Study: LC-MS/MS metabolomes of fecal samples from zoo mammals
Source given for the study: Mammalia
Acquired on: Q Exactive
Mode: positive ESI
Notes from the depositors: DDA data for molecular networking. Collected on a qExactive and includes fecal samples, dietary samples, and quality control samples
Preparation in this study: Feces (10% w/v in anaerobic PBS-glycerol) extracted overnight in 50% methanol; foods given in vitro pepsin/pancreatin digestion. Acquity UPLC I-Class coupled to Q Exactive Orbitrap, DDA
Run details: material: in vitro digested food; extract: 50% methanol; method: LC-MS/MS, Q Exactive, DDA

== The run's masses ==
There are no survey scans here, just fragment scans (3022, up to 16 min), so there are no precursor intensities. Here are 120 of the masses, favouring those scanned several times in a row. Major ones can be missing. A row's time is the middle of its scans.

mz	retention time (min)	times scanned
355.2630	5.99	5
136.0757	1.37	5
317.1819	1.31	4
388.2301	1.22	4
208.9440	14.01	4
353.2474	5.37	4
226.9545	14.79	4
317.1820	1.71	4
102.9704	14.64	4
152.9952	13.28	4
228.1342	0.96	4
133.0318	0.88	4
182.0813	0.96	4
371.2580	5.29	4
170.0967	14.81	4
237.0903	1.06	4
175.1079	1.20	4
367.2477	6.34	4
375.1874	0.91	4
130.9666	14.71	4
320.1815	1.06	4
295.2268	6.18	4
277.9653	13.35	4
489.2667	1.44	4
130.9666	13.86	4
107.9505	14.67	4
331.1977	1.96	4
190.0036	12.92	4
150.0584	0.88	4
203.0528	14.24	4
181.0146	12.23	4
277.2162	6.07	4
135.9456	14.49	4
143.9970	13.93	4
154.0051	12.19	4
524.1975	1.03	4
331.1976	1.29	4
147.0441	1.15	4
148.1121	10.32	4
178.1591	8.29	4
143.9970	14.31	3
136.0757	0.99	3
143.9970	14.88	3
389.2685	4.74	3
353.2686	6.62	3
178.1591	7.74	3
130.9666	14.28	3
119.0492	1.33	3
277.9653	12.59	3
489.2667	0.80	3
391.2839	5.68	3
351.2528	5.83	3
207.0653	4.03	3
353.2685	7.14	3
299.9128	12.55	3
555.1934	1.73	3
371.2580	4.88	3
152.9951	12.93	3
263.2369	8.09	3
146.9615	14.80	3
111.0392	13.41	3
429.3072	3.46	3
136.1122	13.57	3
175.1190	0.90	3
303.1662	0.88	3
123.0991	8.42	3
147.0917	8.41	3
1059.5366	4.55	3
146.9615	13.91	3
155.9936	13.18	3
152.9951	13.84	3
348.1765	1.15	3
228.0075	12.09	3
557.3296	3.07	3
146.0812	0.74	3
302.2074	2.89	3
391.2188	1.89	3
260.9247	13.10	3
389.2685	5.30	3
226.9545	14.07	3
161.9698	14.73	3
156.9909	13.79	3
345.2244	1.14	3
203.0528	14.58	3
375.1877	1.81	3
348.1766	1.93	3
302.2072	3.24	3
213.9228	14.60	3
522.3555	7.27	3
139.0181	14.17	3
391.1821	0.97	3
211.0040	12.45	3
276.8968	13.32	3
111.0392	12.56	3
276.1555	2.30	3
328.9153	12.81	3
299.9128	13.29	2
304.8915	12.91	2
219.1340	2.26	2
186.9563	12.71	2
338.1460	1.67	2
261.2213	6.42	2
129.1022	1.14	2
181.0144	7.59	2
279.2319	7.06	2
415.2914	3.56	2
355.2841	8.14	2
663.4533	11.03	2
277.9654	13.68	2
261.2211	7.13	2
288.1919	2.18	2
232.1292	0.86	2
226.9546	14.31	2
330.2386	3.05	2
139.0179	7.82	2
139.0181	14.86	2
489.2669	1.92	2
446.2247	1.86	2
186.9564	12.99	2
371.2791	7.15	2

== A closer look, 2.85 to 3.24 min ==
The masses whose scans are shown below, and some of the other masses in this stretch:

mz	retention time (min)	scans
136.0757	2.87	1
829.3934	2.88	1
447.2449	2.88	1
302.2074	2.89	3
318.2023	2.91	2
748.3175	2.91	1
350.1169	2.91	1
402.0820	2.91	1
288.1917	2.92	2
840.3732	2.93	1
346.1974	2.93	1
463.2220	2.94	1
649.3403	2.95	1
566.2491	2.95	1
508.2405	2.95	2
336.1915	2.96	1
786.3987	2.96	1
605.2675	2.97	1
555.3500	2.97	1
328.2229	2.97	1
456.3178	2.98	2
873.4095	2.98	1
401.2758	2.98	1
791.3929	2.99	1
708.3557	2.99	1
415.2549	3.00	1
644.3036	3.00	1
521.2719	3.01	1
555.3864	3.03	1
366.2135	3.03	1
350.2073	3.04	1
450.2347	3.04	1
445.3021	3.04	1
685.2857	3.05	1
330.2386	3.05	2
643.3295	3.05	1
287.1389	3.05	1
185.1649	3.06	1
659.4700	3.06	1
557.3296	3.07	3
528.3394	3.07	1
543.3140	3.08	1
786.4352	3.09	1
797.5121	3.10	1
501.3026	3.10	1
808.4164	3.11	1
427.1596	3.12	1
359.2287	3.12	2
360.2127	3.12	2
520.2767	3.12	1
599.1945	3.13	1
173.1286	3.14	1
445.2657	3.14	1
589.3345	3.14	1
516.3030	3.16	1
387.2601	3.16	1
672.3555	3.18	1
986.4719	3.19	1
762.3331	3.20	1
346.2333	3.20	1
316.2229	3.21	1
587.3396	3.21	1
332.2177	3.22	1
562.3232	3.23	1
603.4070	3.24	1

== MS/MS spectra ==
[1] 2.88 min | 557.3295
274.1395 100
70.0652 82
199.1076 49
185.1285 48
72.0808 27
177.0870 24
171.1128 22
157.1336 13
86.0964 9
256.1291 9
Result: Likely formula C25H44N6O8 ([M+H]+, ion C25H45N6O8+).
Peak formulas, by exact mass:
274.1395 = C11H20N3O5+
256.1291 = C11H18N3O4+
199.1076 = C9H15N2O3+
185.1285 = C9H17N2O2+
177.0870 = C6H13N2O4+
171.1128 = C8H15N2O2+
157.1336 = C8H17N2O+
86.0964 = C5H12N+
72.0808 = C4H10N+
70.0652 = C4H8N+

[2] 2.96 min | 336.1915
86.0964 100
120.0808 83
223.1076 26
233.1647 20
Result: [M+H]+ of C17H25N3O4; a weak lead is Leu-Phe-Gly, CC(C)CC(N)C(=O)NC(Cc1ccccc1)C(=O)NCC(=O)O or something close to it.
Peak formulas, by exact mass:
233.1647 = C14H21N2O+
223.1076 = C11H15N2O3+
120.0808 = C8H10N+
86.0964 = C5H12N+
Chance of each structure for C17H25N3O4 [M+H]+:
0.38 Leu-Phe-Gly, CC(C)CC(N)C(=O)NC(Cc1ccccc1)C(=O)NCC(=O)O
0.07 Ile-Phe-Gly, CCC(C)C(N)C(=O)NC(Cc1ccccc1)C(=O)NCC(=O)O
0.55 something else

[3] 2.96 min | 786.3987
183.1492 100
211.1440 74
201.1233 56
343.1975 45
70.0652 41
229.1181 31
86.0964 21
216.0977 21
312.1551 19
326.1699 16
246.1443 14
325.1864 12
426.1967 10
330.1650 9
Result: Best ion formula, uncertain: C33H56N9O13+.
Peak formulas, by exact mass:
343.1975 = C15H27N4O5+
326.1699 = C13H22N6O4+•
312.1551 = C14H22N3O5+
246.1443 = C10H20N3O4+
229.1181 = C10H17N2O4+
216.0977 = C8H14N3O4+
211.1440 = C11H19N2O2+
201.1233 = C9H17N2O3+
183.1492 = C10H19N2O+
86.0964 = C5H12N+
70.0652 = C4H8N+

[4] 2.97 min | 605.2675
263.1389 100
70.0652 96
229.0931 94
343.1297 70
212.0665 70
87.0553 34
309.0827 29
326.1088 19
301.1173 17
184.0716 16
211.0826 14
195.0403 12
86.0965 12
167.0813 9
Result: Likely formula C26H36N8O9 ([M+H]+, ion C26H37N8O9+).
Peak formulas, by exact mass:
343.1297 = C18H19N2O5+
326.1088 = C12H16N5O6+
309.0827 = C12H13N4O6+
263.1389 = C14H19N2O3+
229.0931 = C8H13N4O4+
212.0665 = C8H10N3O4+
211.0826 = C8H11N4O3+
195.0403 = C8H7N2O4+
184.0716 = C7H10N3O3+
167.0813 = C8H11N2O2+
87.0553 = C3H7N2O+
86.0965 = C5H12N+
70.0652 = C4H8N+
Chance of each structure for C26H36N8O9 [M+H]+:
0.23 NC(=O)CC(N)C(=O)NC(CC(N)=O)C(=O)NC(CC(N)=O)C(=O)N1CCCC1C(=O)NC(Cc1ccccc1)C(=O)O (in silico)
0.77 something else

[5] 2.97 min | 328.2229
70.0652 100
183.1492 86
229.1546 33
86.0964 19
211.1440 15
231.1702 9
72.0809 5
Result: Likely formula C16H29N3O4 ([M+H]+, ion C16H30N3O4+).
Peak formulas, by exact mass:
231.1702 = C11H23N2O3+ (loss of C5H7NO)
229.1546 = C11H21N2O3+ (loss of C5H9NO)
211.1440 = C11H19N2O2+
183.1492 = C10H19N2O+
86.0964 = C5H12N+
72.0809 = C4H10N+
70.0652 = C4H8N+
Chance of each structure for C16H29N3O4 [M+H]+:
0.28 Ile-Pro-Val, CCC(C)C(N)C(=O)N1CCCC1C(=O)NC(C(=O)O)C(C)C
0.10 Leu-Pro-Val, CC(C)CC(N)C(=O)N1CCCC1C(=O)NC(C(=O)O)C(C)C
0.03 CCC(C)C(NC(=O)C1CCCN1C(=O)C(N)C(C)C)C(=O)O
0.59 something else

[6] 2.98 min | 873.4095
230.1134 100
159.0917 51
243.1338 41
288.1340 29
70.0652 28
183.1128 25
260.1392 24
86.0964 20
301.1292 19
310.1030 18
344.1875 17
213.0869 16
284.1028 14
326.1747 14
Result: Low-mass fragments fit 159.0917 C10H11N2+, 86.0964 C5H12N+, 70.0652 C4H8N+.

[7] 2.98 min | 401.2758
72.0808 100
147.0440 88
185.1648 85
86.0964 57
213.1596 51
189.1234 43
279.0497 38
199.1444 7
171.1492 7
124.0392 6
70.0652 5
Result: Likely formula C19H36N4O5 ([M+H]+, ion C19H37N4O5+). Likely class: Polypeptides.
Peak formulas, by exact mass:
213.1596 = C11H21N2O2+
199.1444 = C10H19N2O2+
189.1234 = C8H17N2O3+
185.1648 = C10H21N2O+
171.1492 = C9H19N2O+
147.0440 = C9H7O2+
124.0392 = C6H6NO2+
86.0964 = C5H12N+
72.0808 = C4H10N+
70.0652 = C4H8N+

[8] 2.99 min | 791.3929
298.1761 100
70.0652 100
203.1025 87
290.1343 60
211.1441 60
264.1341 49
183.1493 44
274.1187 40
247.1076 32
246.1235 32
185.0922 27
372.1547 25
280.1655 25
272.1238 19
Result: Likely formula C36H54N8O12 ([M+H]+, ion C36H55N8O12+).
Peak formulas, by exact mass:
372.1547 = C19H22N3O5+
298.1761 = C14H24N3O4+
290.1343 = C11H20N3O6+
280.1655 = C14H22N3O3+
274.1187 = C14H16N3O3+
272.1238 = C11H18N3O5+
264.1341 = C13H18N3O3+
247.1076 = C13H15N2O3+
246.1235 = C13H16N3O2+
211.1441 = C11H19N2O2+
203.1025 = C8H15N2O4+
185.0922 = C8H13N2O3+
183.1493 = C10H19N2O+
70.0652 = C4H8N+
Chance of each structure for C36H54N8O12 [M+H]+:
0.08 CC(C)CC(NC(=O)C1CCCN1C(=O)C(Cc1ccc(O)cc1)NC(=O)C(N)CCC(N)=O)C(=O)NC(CO)C(=O)N1CCCC1C(=O)NC(CO)C(=O)O (in silico)
0.04 CCC(C)C(NC(=O)C1CCCN1C(=O)C(Cc1ccc(O)cc1)NC(=O)C(N)CCC(N)=O)C(=O)NC(CO)C(=O)N1CCCC1C(=O)NC(CO)C(=O)O (in silico)
0.88 something else

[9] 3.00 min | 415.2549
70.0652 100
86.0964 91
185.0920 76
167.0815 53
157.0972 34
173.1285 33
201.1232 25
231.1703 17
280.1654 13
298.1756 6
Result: Likely formula C19H34N4O6 ([M+H]+, ion C19H35N4O6+).
Peak formulas, by exact mass:
298.1756 = C14H24N3O4+
280.1654 = C14H22N3O3+
231.1703 = C11H23N2O3+
201.1232 = C9H17N2O3+
185.0920 = C8H13N2O3+
173.1285 = C8H17N2O2+
167.0815 = C8H11N2O2+
157.0972 = C7H13N2O2+
86.0964 = C5H12N+
70.0652 = C4H8N+
Chance of each structure for C19H34N4O6 [M+H]+:
0.17 CCC(C)C(NC(=O)C(CO)NC(=O)C1CCCN1)C(=O)NC(C(=O)O)C(C)C (in silico)
0.03 CC(C)CC(NC(=O)C(CO)NC(=O)C1CCCN1)C(=O)NC(C(=O)O)C(C)C (in silico)
0.80 something else

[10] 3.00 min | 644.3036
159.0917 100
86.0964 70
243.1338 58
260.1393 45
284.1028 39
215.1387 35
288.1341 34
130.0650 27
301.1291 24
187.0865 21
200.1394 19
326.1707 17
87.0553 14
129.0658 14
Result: Best ion formula, uncertain: C30H42N7O9+.
Peak formulas, by exact mass:
326.1707 = C15H24N3O5+
288.1341 = C15H18N3O3+
284.1028 = C15H14N3O3+
260.1393 = C14H18N3O2+
243.1338 = C11H19N2O4+
215.1387 = C10H19N2O3+
200.1394 = C9H18N3O2+
187.0865 = C11H11N2O+
159.0917 = C10H11N2+
130.0650 = C9H8N+
129.0658 = C5H9N2O2+
87.0553 = C3H7N2O+
86.0964 = C5H12N+

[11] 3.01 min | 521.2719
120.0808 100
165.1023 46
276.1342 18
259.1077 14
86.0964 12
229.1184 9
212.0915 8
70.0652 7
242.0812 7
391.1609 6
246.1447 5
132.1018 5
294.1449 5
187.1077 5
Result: Likely formula C24H36N6O7 ([M+H]+, ion C24H37N6O7+).
Peak formulas, by exact mass:
391.1609 = C18H23N4O6+
294.1449 = C14H20N3O4+
276.1342 = C14H18N3O3+
259.1077 = C14H15N2O3+
246.1447 = C10H20N3O4+
242.0812 = C14H12NO3+
229.1184 = C10H17N2O4+
212.0915 = C10H14NO4+
187.1077 = C8H15N2O3+
165.1023 = C9H13N2O+
132.1018 = C6H14NO2+
120.0808 = C8H10N+
86.0964 = C5H12N+
70.0652 = C4H8N+

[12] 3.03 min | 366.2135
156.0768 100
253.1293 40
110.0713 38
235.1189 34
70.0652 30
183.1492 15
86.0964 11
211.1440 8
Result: [M+H]+ of C17H27N5O4; a weak lead is CC(C)CC(N)C(=O)N1CCCC1C(=O)NC(Cc1cnc[nH]1)C(=O)O or something close to it.
Peak formulas, by exact mass:
253.1293 = C11H17N4O3+
235.1189 = C11H15N4O2+
211.1440 = C11H19N2O2+
183.1492 = C10H19N2O+
156.0768 = C6H10N3O2+
110.0713 = C5H8N3+
86.0964 = C5H12N+
70.0652 = C4H8N+
Chance of each structure for C17H27N5O4 [M+H]+:
0.30 CC(C)CC(N)C(=O)N1CCCC1C(=O)NC(Cc1cnc[nH]1)C(=O)O
0.06 CCC(C)C(N)C(=O)N1CCCC1C(=O)NC(Cc1cnc[nH]1)C(=O)O
0.64 something else

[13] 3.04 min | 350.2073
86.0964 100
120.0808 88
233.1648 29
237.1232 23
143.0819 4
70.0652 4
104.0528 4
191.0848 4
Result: [M+H]+ of C18H27N3O4; a weak lead is Phe-Ile-Ala, CCC(C)C(NC(=O)C(N)Cc1ccccc1)C(=O)NC(C)C(=O)O or something close to it.
Peak formulas, by exact mass:
237.1232 = C12H17N2O3+
233.1648 = C14H21N2O+
191.0848 = C15H11+
143.0819 = C6H11N2O2+
120.0808 = C8H10N+
86.0964 = C5H12N+
70.0652 = C4H8N+
Chance of each structure for C18H27N3O4 [M+H]+:
0.06 Phe-Ile-Ala, CCC(C)C(NC(=O)C(N)Cc1ccccc1)C(=O)NC(C)C(=O)O
0.06 Leu-Phe-Ala, CC(C)CC(N)C(=O)NC(Cc1ccccc1)C(=O)NC(C)C(=O)O
0.04 Ile-Phe-Ala, CCC(C)C(N)C(=O)NC(Cc1ccccc1)C(=O)NC(C)C(=O)O
0.03 Phe-Ala-Ile, CCC(C)C(NC(=O)C(C)NC(=O)C(N)Cc1ccccc1)C(=O)O
0.81 something else

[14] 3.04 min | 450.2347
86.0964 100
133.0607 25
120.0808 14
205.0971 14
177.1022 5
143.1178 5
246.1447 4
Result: [M+H]+ of C21H31N5O6; a weak lead is CC(C)CC(NC(=O)C(Cc1ccccc1)NC(=O)CN)C(=O)NCC(=O)NCC(=O)O or something close to it.
Peak formulas, by exact mass:
246.1447 = C10H20N3O4+
205.0971 = C11H13N2O2+
177.1022 = C10H13N2O+
143.1178 = C7H15N2O+
133.0607 = C4H9N2O3+
120.0808 = C8H10N+
86.0964 = C5H12N+

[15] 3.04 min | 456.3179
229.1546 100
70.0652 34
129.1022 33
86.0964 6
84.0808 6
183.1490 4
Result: Composition C22H42N5O5+; not identified further.
Peak formulas, by exact mass:
229.1546 = C11H21N2O3+
183.1490 = C10H19N2O+
129.1022 = C6H13N2O+
86.0964 = C5H12N+
84.0808 = C5H10N+
70.0652 = C4H8N+

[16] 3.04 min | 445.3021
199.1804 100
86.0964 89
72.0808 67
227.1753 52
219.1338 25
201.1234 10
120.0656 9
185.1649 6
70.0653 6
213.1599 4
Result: Likely formula C21H40N4O6 ([M+H]+, ion C21H41N4O6+).
Peak formulas, by exact mass:
227.1753 = C12H23N2O2+
219.1338 = C9H19N2O4+
213.1599 = C11H21N2O2+
201.1234 = C9H17N2O3+
199.1804 = C11H23N2O+
185.1649 = C10H21N2O+
120.0656 = C4H10NO3+
86.0964 = C5H12N+
72.0808 = C4H10N+
70.0653 = C4H8N+

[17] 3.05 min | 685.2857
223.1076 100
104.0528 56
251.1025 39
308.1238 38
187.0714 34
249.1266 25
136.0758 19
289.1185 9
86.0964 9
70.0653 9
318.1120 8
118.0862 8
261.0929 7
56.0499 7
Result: Low-mass fragments fit 136.0758 C8H10NO+, 118.0862 C5H12NO2+, 86.0964 C5H12N+, 70.0653 C4H8N+, 56.0499 C3H6N+.

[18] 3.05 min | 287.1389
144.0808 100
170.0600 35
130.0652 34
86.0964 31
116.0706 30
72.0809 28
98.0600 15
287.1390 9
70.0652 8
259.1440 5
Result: Composition C16H19N2O3+; not identified further.
Peak formulas, by exact mass:
287.1390 = C16H19N2O3+ precursor
259.1440 = C15H19N2O2+ (loss of CO)
170.0600 = C11H8NO+
144.0808 = C10H10N+
130.0652 = C9H8N+
116.0706 = C5H10NO2+
98.0600 = C5H8NO+
86.0964 = C5H12N+
72.0809 = C4H10N+
70.0652 = C4H8N+

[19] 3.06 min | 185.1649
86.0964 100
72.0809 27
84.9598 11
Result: Composition C10H21N2O+; not identified further.
Peak formulas, by exact mass:
86.0964 = C5H12N+ (loss of C5H9NO)
72.0809 = C4H10N+

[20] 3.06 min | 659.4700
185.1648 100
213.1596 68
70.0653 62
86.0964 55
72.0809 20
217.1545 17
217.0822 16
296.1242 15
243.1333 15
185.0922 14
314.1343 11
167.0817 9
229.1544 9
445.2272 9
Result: Best ion formula, uncertain: C32H63N6O8+.
Peak formulas, by exact mass:
314.1343 = C13H20N3O6+
296.1242 = C13H18N3O5+
243.1333 = C11H19N2O4+
229.1544 = C11H21N2O3+
217.1545 = C10H21N2O3+
217.0822 = C8H13N2O5+
213.1596 = C11H21N2O2+
185.1648 = C10H21N2O+
185.0922 = C8H13N2O3+
167.0817 = C8H11N2O2+
86.0964 = C5H12N+
72.0809 = C4H10N+
70.0653 = C4H8N+

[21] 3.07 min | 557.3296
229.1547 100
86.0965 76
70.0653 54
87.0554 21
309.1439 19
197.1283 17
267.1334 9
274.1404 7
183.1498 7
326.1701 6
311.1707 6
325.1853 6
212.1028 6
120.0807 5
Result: Likely formula C25H44N6O8 ([M+H]+, ion C25H45N6O8+).
Peak formulas, by exact mass:
326.1701 = C15H24N3O5+
325.1853 = C14H29O8+
309.1439 = C15H21N2O5+
274.1404 = C11H20N3O5+
267.1334 = C13H19N2O4+
229.1547 = C11H21N2O3+
212.1028 = C9H14N3O3+
197.1283 = C10H17N2O2+
183.1498 = C10H19N2O+
120.0807 = C8H10N+
87.0554 = C3H7N2O+
86.0965 = C5H12N+
70.0653 = C4H8N+

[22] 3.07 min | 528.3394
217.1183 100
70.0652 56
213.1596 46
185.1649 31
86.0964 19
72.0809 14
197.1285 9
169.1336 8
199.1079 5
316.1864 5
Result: Best ion formula, uncertain: C25H46N5O7+.
Peak formulas, by exact mass:
316.1864 = C14H26N3O5+
217.1183 = C9H17N2O4+
213.1596 = C11H21N2O2+
199.1079 = C9H15N2O3+
197.1285 = C10H17N2O2+
185.1649 = C10H21N2O+
169.1336 = C9H17N2O+
86.0964 = C5H12N+
72.0809 = C4H10N+
70.0652 = C4H8N+

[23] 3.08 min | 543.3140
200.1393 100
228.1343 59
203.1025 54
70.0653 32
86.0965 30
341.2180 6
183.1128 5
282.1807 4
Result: Likely formula C24H42N6O8 ([M+H]+, ion C24H43N6O8+).
Peak formulas, by exact mass:
282.1807 = C14H24N3O3+
228.1343 = C10H18N3O3+
203.1025 = C8H15N2O4+
200.1393 = C9H18N3O2+
183.1128 = C9H15N2O2+
86.0965 = C5H12N+
70.0653 = C4H8N+

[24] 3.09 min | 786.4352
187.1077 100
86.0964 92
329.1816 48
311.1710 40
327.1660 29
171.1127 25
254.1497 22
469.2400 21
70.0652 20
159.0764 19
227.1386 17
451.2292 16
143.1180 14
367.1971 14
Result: Best ion formula, uncertain: C34H60N9O12+.
Peak formulas, by exact mass:
254.1497 = C12H20N3O3+
227.1386 = C11H19N2O3+
187.1077 = C8H15N2O3+
171.1127 = C8H15N2O2+
159.0764 = C6H11N2O3+
143.1180 = C7H15N2O+
86.0964 = C5H12N+
70.0652 = C4H8N+

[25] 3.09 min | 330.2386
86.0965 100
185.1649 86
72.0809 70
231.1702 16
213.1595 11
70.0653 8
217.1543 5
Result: Likely formula C16H31N3O4 ([M+H]+, ion C16H32N3O4+).
Peak formulas, by exact mass:
231.1702 = C11H23N2O3+ (loss of C5H9NO)
217.1543 = C10H21N2O3+
213.1595 = C11H21N2O2+
185.1649 = C10H21N2O+
86.0965 = C5H12N+
72.0809 = C4H10N+
70.0653 = C4H8N+
Chance of each structure for C16H31N3O4 [M+H]+:
0.11 Leu-Val-Val, CC(C)CC(N)C(=O)NC(C(=O)NC(C(=O)O)C(C)C)C(C)C
0.05 Ile-Val-Val, CCC(C)C(N)C(=O)NC(C(=O)NC(C(=O)O)C(C)C)C(C)C
0.05 Val-Ile-Val, CCC(C)C(NC(=O)C(N)C(C)C)C(=O)NC(C(=O)O)C(C)C
0.03 Val-Leu-Val, CC(C)CC(NC(=O)C(N)C(C)C)C(=O)NC(C(=O)O)C(C)C
0.76 something else

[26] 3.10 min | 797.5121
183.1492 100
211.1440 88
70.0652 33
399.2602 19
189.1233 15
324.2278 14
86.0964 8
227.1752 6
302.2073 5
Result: Low-mass fragments fit 86.0964 C5H12N+, 70.0652 C4H8N+.

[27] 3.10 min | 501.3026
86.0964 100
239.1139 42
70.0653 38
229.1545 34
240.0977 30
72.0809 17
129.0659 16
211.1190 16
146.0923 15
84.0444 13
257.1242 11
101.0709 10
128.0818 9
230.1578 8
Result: Likely formula C22H40N6O7 ([M+H]+, ion C22H41N6O7+).
Peak formulas, by exact mass:
257.1242 = C10H17N4O4+
240.0977 = C10H14N3O4+
239.1139 = C10H15N4O3+
229.1545 = C11H21N2O3+
211.1190 = C9H15N4O2+
146.0923 = C5H12N3O2+
129.0659 = C5H9N2O2+
128.0818 = C5H10N3O+
101.0709 = C4H9N2O+
86.0964 = C5H12N+
84.0444 = C4H6NO+
72.0809 = C4H10N+
70.0653 = C4H8N+

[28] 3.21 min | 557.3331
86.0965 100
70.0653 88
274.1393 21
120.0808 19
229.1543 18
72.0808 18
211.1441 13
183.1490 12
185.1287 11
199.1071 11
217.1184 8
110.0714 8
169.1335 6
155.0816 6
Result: Best ion formula, uncertain: C30H45N4O6+. Another ion of the same compound would help confirm this.
Peak formulas, by exact mass:
274.1393 = C11H20N3O5+
229.1543 = C11H21N2O3+
217.1184 = C9H17N2O4+
211.1441 = C11H19N2O2+
199.1071 = C9H15N2O3+
185.1287 = C9H17N2O2+
183.1490 = C10H19N2O+
169.1335 = C9H17N2O+
155.0816 = C7H11N2O2+
120.0808 = C8H10N+
110.0714 = C5H8N3+
86.0965 = C5H12N+
72.0808 = C4H10N+
70.0653 = C4H8N+

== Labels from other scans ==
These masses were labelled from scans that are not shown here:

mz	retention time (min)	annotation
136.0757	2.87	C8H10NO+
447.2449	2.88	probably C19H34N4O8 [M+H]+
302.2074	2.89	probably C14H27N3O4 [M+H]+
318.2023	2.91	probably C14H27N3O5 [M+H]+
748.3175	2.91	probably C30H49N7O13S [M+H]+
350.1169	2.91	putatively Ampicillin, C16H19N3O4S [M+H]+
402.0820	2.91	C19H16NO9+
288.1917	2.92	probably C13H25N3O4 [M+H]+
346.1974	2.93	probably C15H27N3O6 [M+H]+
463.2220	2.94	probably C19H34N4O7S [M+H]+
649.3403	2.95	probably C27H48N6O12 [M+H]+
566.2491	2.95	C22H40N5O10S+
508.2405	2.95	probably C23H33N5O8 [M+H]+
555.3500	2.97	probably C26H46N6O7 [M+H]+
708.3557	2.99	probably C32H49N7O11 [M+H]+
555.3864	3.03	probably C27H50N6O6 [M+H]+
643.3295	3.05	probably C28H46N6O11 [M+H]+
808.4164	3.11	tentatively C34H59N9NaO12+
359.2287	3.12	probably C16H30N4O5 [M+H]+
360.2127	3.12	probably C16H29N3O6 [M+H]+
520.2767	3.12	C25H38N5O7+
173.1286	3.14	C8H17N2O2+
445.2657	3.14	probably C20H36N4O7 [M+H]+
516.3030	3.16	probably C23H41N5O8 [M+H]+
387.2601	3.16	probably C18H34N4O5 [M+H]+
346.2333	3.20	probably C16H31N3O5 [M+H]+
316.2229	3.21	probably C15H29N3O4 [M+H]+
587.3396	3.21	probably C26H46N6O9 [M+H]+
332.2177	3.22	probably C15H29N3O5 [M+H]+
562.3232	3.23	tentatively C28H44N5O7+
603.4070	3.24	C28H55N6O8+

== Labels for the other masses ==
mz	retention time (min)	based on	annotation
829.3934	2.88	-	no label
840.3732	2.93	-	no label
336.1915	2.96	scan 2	tentatively Leu-Phe-Gly or an isomer, C17H25N3O4 [M+H]+
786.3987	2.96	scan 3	tentatively C33H56N9O13+
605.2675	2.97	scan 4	probably C26H36N8O9 [M+H]+
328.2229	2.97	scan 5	probably C16H29N3O4 [M+H]+
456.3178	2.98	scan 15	C22H42N5O5+
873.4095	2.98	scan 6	no label
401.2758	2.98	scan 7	probably C19H36N4O5 [M+H]+
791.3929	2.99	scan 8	probably C36H54N8O12 [M+H]+
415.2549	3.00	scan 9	probably C19H34N4O6 [M+H]+
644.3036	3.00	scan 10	tentatively C30H42N7O9+
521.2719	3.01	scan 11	probably C24H36N6O7 [M+H]+
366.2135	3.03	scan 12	tentatively CC(C)CC(N)C(=O)N1CCCC1C(=O)NC(Cc1cnc[nH]1)C(=O)O or an isomer, C17H27N5O4 [M+H]+
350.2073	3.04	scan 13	tentatively Phe-Ile-Ala or an isomer, C18H27N3O4 [M+H]+
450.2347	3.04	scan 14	tentatively CC(C)CC(NC(=O)C(Cc1ccccc1)NC(=O)CN)C(=O)NCC(=O)NCC(=O)O or an isomer, C21H31N5O6 [M+H]+
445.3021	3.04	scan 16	probably C21H40N4O6 [M+H]+
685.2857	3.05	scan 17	no label
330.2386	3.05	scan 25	probably C16H31N3O4 [M+H]+
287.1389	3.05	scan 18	C16H19N2O3+
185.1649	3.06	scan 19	C10H21N2O+
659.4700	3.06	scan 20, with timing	probably [2M+H]+ of the molecule that gives 330.2386 (C16H31N3O4)
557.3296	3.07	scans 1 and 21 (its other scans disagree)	probably C25H44N6O8 [M+H]+
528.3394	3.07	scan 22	tentatively C25H46N5O7+
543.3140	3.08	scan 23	probably C24H42N6O8 [M+H]+
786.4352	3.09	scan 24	tentatively C34H60N9O12+
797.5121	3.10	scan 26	no label
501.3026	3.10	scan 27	probably C22H40N6O7 [M+H]+
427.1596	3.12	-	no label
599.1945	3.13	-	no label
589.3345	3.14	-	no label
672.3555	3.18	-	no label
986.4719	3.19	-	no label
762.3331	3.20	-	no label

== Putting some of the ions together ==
- At 3.05 min, 2 masses probably come from one molecule, C16H31N3O4: 330.2386 [M+H]+ and 659.4700 [2M+H]+.